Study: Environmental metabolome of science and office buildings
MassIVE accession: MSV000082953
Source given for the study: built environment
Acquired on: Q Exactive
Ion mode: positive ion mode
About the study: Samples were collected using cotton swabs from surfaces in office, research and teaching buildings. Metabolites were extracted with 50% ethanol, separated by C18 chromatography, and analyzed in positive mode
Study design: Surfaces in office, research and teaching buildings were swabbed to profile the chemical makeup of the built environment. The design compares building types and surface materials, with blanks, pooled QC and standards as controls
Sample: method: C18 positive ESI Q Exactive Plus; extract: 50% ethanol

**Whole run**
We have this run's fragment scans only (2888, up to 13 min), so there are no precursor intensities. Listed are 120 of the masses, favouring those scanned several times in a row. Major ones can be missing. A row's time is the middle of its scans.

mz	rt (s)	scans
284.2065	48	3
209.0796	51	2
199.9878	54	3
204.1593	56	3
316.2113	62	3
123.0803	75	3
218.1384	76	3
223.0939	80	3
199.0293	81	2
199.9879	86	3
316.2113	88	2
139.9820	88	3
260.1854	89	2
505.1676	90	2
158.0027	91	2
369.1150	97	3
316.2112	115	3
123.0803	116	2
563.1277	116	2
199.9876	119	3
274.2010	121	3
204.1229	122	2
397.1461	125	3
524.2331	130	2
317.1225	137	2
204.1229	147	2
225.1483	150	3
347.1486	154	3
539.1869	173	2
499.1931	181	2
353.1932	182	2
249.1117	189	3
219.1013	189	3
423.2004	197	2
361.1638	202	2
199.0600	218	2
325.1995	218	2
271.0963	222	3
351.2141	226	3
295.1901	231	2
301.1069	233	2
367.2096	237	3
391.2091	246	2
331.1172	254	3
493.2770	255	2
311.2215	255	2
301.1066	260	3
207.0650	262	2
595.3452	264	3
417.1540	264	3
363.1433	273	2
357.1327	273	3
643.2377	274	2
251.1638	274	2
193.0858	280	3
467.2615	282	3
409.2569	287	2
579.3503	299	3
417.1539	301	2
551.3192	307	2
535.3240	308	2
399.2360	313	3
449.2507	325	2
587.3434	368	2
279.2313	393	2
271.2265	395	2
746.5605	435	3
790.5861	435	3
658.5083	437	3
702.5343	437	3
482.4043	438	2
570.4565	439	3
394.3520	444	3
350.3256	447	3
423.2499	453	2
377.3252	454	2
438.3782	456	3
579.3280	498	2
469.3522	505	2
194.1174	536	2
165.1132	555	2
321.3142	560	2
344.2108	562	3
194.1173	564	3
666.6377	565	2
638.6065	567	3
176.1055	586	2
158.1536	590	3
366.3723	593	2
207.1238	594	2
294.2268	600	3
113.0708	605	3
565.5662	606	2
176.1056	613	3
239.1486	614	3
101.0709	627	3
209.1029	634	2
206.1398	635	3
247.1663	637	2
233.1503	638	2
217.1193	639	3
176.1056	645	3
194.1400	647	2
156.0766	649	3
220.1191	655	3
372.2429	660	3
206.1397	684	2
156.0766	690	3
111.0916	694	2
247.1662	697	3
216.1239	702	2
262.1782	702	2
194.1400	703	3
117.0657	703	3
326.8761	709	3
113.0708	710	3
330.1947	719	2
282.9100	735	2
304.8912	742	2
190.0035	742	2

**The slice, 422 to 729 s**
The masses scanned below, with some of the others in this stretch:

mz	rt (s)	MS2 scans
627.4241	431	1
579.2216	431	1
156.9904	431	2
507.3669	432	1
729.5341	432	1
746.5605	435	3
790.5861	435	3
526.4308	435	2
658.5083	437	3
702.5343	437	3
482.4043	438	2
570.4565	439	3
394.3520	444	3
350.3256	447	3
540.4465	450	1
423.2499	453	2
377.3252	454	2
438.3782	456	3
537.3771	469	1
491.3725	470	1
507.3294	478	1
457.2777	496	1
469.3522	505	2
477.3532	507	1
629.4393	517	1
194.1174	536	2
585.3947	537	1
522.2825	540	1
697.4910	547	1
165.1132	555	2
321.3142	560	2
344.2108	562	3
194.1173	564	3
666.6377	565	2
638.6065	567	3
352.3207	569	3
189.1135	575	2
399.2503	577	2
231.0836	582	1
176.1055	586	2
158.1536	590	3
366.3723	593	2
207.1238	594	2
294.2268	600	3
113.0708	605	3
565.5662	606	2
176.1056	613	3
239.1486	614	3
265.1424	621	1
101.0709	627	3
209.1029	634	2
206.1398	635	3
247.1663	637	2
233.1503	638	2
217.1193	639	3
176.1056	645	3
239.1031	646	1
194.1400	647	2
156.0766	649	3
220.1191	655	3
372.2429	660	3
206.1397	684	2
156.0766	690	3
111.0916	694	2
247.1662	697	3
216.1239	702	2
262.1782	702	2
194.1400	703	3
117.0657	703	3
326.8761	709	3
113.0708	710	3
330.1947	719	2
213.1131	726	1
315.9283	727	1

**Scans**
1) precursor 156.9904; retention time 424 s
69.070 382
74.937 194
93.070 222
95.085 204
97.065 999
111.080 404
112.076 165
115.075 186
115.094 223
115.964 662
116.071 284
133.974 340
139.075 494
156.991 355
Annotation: Reads as inorganic or metal-containing ion. A better scan would help confirm this.

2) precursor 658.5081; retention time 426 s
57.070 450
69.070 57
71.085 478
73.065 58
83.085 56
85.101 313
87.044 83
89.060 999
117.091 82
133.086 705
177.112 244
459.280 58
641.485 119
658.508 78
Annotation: Tentatively C13-Alcohol-10-ethoxylate, CCCCCCCCCCCCCOCCOCCOCCOCCOCCOCCOCCOCCOCCOCCO or a related isomer (C33H68O11, [M+NH4]+). Class: Organooxygen compounds.
Candidates for C33H68O11 [M+NH4]+, with the chance of each:
0.38 C13-Alcohol-10-ethoxylate, CCCCCCCCCCCCCOCCOCCOCCOCCOCCOCCOCCOCCOCCOCCO
0.04 CC(C)CCCCCCCCCCOCCOCCOCCOCCOCCOCCOCCOCCOCCOCCO
0.58 something else
Assigned peaks:
57.070 = C4H9+
69.070 = C5H9+
71.085 = C5H11+
73.065 = C4H9O+
83.085 = C6H11+
85.101 = C6H13+
87.044 = C4H7O2+
89.060 = C4H9O2+
117.091 = C6H13O2+
133.086 = C6H13O3+
177.112 = C8H17O4+
459.280 = C20H43O11+ loss of C13H29N
641.485 = C33H69O11+ loss of NH3
658.508 = C33H72NO11+ precursor

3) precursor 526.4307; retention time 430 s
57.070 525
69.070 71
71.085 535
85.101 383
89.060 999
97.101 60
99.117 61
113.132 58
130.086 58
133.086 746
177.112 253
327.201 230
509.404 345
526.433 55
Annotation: Tentatively CCCCCCCCCCCCCOCCOCCOCCOCCOCCOCCOCCO or a related isomer (C27H56O8, [M+NH4]+). Class: Organooxygen compounds.
Assigned peaks:
57.070 = C4H9+
69.070 = C5H9+
71.085 = C5H11+
85.101 = C6H13+
97.101 = C7H13+
99.117 = C7H15+
113.132 = C8H17+
327.201 = C14H31O8+ loss of C13H29N
509.404 = C27H57O8+ loss of NH3
526.433 = C27H60NO8+ precursor

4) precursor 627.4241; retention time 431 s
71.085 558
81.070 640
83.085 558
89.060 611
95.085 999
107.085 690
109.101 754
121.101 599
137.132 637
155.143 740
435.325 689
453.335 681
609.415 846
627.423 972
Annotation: Ion formula probably C38H59O7+.
Assigned peaks:
71.085 = C5H11+
81.070 = C6H9+
83.085 = C6H11+
95.085 = C7H11+
107.085 = C8H11+
109.101 = C8H13+
121.101 = C9H13+
137.132 = C10H17+
155.143 = C10H19O+
435.325 = C30H43O2+ loss of C8H16O5
453.335 = C30H45O3+ loss of C8H14O4
609.415 = C38H57O6+ loss of H2O
627.423 = C38H59O7+ precursor

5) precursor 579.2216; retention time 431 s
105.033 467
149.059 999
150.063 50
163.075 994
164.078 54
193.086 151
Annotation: Ion formula probably C32H35O10+. This ion alone may not settle the call.
Assigned peaks:
105.033 = C7H5O+
149.059 = C9H9O2+
163.075 = C10H11O2+
193.086 = C11H13O3+

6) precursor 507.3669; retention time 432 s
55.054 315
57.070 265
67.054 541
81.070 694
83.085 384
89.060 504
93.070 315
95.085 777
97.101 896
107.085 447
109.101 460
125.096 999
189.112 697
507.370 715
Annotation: The ion is C30H51O6+.
Assigned peaks:
55.054 = C4H7+
57.070 = C4H9+
67.054 = C5H7+
81.070 = C6H9+
83.085 = C6H11+
93.070 = C7H9+
95.085 = C7H11+
97.101 = C7H13+
107.085 = C8H11+
109.101 = C8H13+
125.096 = C8H13O+
189.112 = C9H17O4+
507.370 = C30H51O6+ precursor

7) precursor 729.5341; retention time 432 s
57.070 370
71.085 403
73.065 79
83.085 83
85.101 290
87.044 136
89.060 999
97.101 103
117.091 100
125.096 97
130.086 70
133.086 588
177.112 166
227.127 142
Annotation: Ion C37H77O13+, likely [M+H]+ of C37H76O13; structure open. Class: Organooxygen compounds.
Assigned peaks:
57.070 = C4H9+
71.085 = C5H11+
73.065 = C4H9O+
83.085 = C6H11+
85.101 = C6H13+
87.044 = C4H7O2+
89.060 = C4H9O2+
97.101 = C7H13+
117.091 = C6H13O2+
125.096 = C8H13O+
133.086 = C6H13O3+
177.112 = C8H17O4+
227.127 = C12H19O4+

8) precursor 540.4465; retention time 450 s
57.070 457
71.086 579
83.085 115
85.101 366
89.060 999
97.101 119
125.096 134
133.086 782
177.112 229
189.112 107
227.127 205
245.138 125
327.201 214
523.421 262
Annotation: Ion C28H62NO8+, likely [M+NH4]+ of C28H58O8; structure open. Class: Organooxygen compounds.
Candidates for C28H58O8 [M+NH4]+, with the chance of each:
0.44 CCCCCCCCCCCCCCOCCOCCOCCOCCOCCOCCOCCO
0.56 something else
Assigned peaks:
57.070 = C4H9+
71.086 = C5H11+
83.085 = C6H11+
85.101 = C6H13+
97.101 = C7H13+
125.096 = C8H13O+
189.112 = C9H17O4+
227.127 = C12H19O4+
245.138 = C12H21O5+
327.201 = C14H31O8+
523.421 = C28H59O8+ loss of NH3

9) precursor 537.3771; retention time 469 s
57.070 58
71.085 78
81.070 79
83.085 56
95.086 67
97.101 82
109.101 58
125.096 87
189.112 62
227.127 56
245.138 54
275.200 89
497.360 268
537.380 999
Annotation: Fragments with one fitting formula: 125.096 C8H13O+, 109.101 C8H13+, 97.101 C7H13+, 95.086 C7H11+, 83.085 C6H11+, 81.070 C6H9+, 71.085 C5H11+, 57.070 C4H9+. No formula scored well. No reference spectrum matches.

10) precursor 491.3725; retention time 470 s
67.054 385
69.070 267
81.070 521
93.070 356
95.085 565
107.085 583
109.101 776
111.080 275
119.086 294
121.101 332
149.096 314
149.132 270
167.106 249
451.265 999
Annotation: The ion is C30H51O5+.
Assigned peaks:
67.054 = C5H7+
69.070 = C5H9+
81.070 = C6H9+
93.070 = C7H9+
95.085 = C7H11+
107.085 = C8H11+
109.101 = C8H13+
111.080 = C7H11O+
119.086 = C9H11+
121.101 = C9H13+
149.096 = C10H13O+
149.132 = C11H17+
167.106 = C10H15O2+

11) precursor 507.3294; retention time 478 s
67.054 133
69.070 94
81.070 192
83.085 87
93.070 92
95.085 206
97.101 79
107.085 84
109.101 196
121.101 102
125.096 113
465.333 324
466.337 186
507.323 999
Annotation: Fragments with one fitting formula: 125.096 C8H13O+, 121.101 C9H13+, 109.101 C8H13+, 107.085 C8H11+, 97.101 C7H13+, 95.085 C7H11+, 93.070 C7H9+, 83.085 C6H11+, 81.070 C6H9+, 69.070 C5H9+, 67.054 C5H7+. No formula scored well. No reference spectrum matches.

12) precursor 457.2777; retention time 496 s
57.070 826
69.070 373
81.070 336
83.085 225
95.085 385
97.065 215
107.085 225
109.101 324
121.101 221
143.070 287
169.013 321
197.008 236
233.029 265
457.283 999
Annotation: Fragments with one fitting formula: 143.070 C7H11O3+, 121.101 C9H13+, 109.101 C8H13+, 107.085 C8H11+, 97.065 C6H9O+, 95.085 C7H11+, 83.085 C6H11+, 81.070 C6H9+, 69.070 C5H9+, 57.070 C4H9+. Candidate ion formulas, none certain: C24H41O8+, score 0.29. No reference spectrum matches.

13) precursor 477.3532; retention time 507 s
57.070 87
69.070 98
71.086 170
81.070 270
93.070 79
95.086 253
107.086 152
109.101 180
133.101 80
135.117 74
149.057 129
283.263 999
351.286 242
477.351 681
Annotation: Fragments with one fitting formula: 133.101 C10H13+, 109.101 C8H13+, 107.086 C8H11+, 95.086 C7H11+, 93.070 C7H9+, 81.070 C6H9+, 71.086 C5H11+, 69.070 C5H9+, 57.070 C4H9+. No formula scored well. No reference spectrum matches.

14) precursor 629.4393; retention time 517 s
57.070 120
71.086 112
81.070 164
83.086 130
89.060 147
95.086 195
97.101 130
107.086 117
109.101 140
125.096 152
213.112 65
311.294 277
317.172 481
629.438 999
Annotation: Fragments with one fitting formula: 125.096 C8H13O+, 109.101 C8H13+, 107.086 C8H11+, 97.101 C7H13+, 95.086 C7H11+, 89.060 C4H9O2+, 83.086 C6H11+, 81.070 C6H9+, 71.086 C5H11+, 57.070 C4H9+. Commonly read as 89.060 (polyethylene glycol unit), though other structures fit. No formula scored well. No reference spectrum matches.

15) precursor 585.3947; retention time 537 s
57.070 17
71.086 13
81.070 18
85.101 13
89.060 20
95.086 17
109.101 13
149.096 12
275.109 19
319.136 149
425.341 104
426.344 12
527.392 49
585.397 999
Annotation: Tentatively CCCCCCCCCCCCCCCCCC(=O)OCCOCCOCCOCCOCCOCC(=O)O or a related isomer (C30H58O9, [M+Na]+). Class: Carboxylic acids and derivatives.
Assigned peaks:
57.070 = C4H9+
71.086 = C5H11+
81.070 = C6H9+
85.101 = C6H13+
89.060 = C4H9O2+
95.086 = C7H11+
109.101 = C8H13+
149.096 = C10H13O+
319.136 = C12H24NaO8+
425.341 = C29H45O2+
585.397 = C30H58NaO9+ precursor

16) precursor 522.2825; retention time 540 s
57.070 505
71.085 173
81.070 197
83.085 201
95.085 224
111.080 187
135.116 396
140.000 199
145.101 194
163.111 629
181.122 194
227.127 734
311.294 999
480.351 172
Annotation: Candidate ion formulas, none certain: C24H45NO9P+, score 0.58. Under C24H45NO9P+: fragments: 311.294 C20H39O2+, 227.127 C12H19O4+, 181.122 C11H17O2+, 163.111 C11H15O+, 145.101 C11H13+, 135.116 C10H15+, 111.080 C7H11O+, 95.085 C7H11+, 83.085 C6H11+, 81.070 C6H9+, 71.085 C5H11+, 57.070 C4H9+. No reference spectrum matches.

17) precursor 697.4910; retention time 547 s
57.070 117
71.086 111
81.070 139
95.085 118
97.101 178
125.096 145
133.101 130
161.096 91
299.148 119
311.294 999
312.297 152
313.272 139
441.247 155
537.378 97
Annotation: Ion formula probably C39H69O10+.
Assigned peaks:
57.070 = C4H9+
71.086 = C5H11+
81.070 = C6H9+
95.085 = C7H11+
97.101 = C7H13+
125.096 = C8H13O+
133.101 = C10H13+
161.096 = C11H13O+
299.148 = C15H23O6+
311.294 = C20H39O2+
313.272 = C19H37O3+
441.247 = C23H37O8+
537.378 = C31H53O7+ loss of C8H16O3

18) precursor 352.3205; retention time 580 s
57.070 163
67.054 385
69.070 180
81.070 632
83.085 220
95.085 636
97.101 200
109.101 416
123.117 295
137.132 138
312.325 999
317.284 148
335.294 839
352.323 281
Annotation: The ion is C22H42NO2+.
Assigned peaks:
57.070 = C4H9+
67.054 = C5H7+
69.070 = C5H9+
81.070 = C6H9+
83.085 = C6H11+
95.085 = C7H11+
97.101 = C7H13+
109.101 = C8H13+
123.117 = C9H15+
137.132 = C10H17+
317.284 = C22H37O+ loss of H2O + NH3
335.294 = C22H39O2+ loss of NH3
352.323 = C22H42NO2+ precursor

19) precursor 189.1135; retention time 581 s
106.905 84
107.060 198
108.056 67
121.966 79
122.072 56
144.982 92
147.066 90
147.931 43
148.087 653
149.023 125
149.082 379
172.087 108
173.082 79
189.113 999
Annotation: The ion is C10H13N4+.
Assigned peaks:
107.060 = C6H7N2+ loss of C4H6N2
108.056 = C5H6N3+ loss of C5H7N
122.072 = C6H8N3+ loss of C4H5N
147.066 = C7H7N4+ loss of C3H6
148.087 = C8H10N3+ loss of C2H3N
149.082 = C7H9N4+ loss of C3H4
172.087 = C10H10N3+ loss of NH3
173.082 = C9H9N4+ loss of CH4
189.113 = C10H13N4+ precursor

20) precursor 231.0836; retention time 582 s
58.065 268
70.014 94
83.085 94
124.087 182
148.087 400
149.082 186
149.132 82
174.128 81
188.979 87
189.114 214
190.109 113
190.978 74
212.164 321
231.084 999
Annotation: Fragments with one fitting formula: 149.082 C7H9N4+, 148.087 C8H10N3+, 124.087 C6H10N3+, 58.065 C3H8N+. No formula scored well. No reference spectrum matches.

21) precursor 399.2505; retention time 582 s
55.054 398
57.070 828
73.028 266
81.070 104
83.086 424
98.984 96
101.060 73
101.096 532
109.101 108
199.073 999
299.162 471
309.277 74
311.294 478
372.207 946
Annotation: C18H39O7P, seen as [M+H]+; assigned to Tri(butoxyethyl)phosphate, CCCCOCCOP(=O)(OCCOCCCC)OCCOCCCC. Class: Organic phosphoric acids and derivatives.
Candidates for C18H39O7P [M+H]+, with the chance of each:
0.93 Tri(butoxyethyl)phosphate, CCCCOCCOP(=O)(OCCOCCCC)OCCOCCCC
0.07 something else
Assigned peaks:
55.054 = C4H7+
57.070 = C4H9+
73.028 = C3H5O2+
81.070 = C6H9+
83.086 = C6H11+
98.984 = H4O4P+
101.060 = C5H9O2+
101.096 = C6H13O+
109.101 = C8H13+
199.073 = C6H16O5P+
299.162 = C12H28O6P+ loss of C6H12O

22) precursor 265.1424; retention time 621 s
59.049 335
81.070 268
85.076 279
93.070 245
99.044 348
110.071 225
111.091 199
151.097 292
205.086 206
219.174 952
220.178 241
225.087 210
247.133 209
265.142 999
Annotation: Mass differences fit H2O to 247.133. Fragments with one fitting formula: 111.091 C6H11N2+, 110.071 C5H8N3+, 99.044 C5H7O2+, 93.070 C7H9+, 85.076 C4H9N2+, 81.070 C6H9+, 59.049 C3H7O+. Commonly read as 110.071 (histidine immonium), though other structures fit. No formula scored well. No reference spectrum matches.

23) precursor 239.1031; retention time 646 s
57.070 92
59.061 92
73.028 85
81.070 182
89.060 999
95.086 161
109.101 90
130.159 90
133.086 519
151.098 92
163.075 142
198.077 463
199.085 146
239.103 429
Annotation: Fragments with one fitting formula: 133.086 C6H13O3+, 109.101 C8H13+, 95.086 C7H11+, 89.060 C4H9O2+, 81.070 C6H9+, 73.028 C3H5O2+, 59.061 C2H7N2+, 57.070 C4H9+. Commonly read as 133.086 (polyethylene glycol unit), 89.060 (polyethylene glycol unit), though other structures fit. No formula scored well. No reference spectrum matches.

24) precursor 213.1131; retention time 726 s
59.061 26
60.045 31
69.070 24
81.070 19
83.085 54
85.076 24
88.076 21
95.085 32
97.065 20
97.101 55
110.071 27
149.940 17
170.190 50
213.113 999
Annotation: Ion formula probably C12H13N4+. This ion alone may not settle the call.

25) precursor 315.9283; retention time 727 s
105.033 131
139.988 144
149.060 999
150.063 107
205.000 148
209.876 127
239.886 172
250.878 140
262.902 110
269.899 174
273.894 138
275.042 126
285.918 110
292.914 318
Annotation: Reads as inorganic or metal-containing ion.

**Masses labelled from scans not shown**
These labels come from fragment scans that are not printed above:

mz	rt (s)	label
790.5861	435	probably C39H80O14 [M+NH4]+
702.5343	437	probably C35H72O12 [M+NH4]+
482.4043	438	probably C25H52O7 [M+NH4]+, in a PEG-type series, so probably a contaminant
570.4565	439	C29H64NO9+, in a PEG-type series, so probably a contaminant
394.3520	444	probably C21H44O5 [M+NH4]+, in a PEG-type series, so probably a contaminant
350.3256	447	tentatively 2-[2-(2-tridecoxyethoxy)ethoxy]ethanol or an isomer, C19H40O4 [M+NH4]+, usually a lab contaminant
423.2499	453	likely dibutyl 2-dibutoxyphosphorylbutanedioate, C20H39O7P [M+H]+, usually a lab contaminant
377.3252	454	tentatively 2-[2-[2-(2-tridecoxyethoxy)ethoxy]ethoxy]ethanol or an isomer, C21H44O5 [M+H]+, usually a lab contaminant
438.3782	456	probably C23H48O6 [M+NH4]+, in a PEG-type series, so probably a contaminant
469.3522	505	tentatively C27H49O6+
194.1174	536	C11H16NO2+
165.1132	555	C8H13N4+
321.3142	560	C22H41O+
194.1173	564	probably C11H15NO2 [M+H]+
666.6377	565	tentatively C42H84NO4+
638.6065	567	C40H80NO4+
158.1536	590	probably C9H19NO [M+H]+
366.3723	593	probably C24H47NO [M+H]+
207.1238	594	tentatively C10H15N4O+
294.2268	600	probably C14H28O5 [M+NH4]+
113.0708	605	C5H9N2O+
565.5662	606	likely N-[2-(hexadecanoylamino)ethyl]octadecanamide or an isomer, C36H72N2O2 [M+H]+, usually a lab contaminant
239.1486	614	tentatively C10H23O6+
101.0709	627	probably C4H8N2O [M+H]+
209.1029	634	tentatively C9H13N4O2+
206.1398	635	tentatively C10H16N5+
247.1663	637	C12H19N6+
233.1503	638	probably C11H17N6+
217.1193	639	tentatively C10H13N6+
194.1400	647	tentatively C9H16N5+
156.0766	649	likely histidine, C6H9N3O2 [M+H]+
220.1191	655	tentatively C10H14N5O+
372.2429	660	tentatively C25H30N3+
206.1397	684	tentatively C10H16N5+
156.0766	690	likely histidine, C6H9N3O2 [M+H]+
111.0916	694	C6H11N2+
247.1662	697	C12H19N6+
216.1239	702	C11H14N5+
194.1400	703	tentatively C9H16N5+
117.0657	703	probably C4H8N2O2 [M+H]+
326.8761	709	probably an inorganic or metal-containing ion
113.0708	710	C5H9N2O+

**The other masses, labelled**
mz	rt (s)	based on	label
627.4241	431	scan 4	tentatively C38H59O7+
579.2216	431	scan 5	tentatively C32H35O10+
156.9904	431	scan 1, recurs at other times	probably an inorganic or metal-containing ion (perhaps background, or a peak's tail)
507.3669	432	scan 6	C30H51O6+
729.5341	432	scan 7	probably C37H76O13 [M+H]+, in a PEG-type series, so probably a contaminant
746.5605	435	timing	probably [M+NH4]+ of the molecule that gives 729.5341 (C37H76O13), in a PEG-type series, so probably a contaminant
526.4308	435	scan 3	tentatively CCCCCCCCCCCCCOCCOCCOCCOCCOCCOCCOCCO or an isomer, C27H56O8 [M+NH4]+, usually a lab contaminant
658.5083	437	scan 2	tentatively C13-Alcohol-10-ethoxylate or an isomer, C33H68O11 [M+NH4]+, usually a lab contaminant
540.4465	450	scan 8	probably C28H58O8 [M+NH4]+, in a PEG-type series, so probably a contaminant
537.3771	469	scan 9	unknown
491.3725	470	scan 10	C30H51O5+
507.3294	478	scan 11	unknown
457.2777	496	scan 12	unknown
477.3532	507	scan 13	unknown
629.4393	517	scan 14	unknown
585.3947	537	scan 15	tentatively CCCCCCCCCCCCCCCCCC(=O)OCCOCCOCCOCCOCCOCC(=O)O or an isomer, C30H58O9 [M+Na]+, usually a lab contaminant
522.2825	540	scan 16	unknown
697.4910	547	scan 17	tentatively C39H69O10+
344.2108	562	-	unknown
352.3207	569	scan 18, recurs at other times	C22H42NO2+ (perhaps background, or a peak's tail)
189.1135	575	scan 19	C10H13N4+
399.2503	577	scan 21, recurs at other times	Tri(butoxyethyl)phosphate, C18H39O7P [M+H]+, usually a lab contaminant (perhaps background, or a peak's tail)
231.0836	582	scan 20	unknown
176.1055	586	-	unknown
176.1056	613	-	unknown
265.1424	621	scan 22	unknown
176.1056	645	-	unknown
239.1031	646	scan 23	unknown
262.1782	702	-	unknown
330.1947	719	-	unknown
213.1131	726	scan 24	tentatively C12H13N4+
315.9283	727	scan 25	probably an inorganic or metal-containing ion

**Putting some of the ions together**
- At 432 s, 2 masses probably come from one molecule, C37H76O13, in a PEG-type series, so probably a contaminant: 729.5341 [M+H]+ and 746.5605 [M+NH4]+.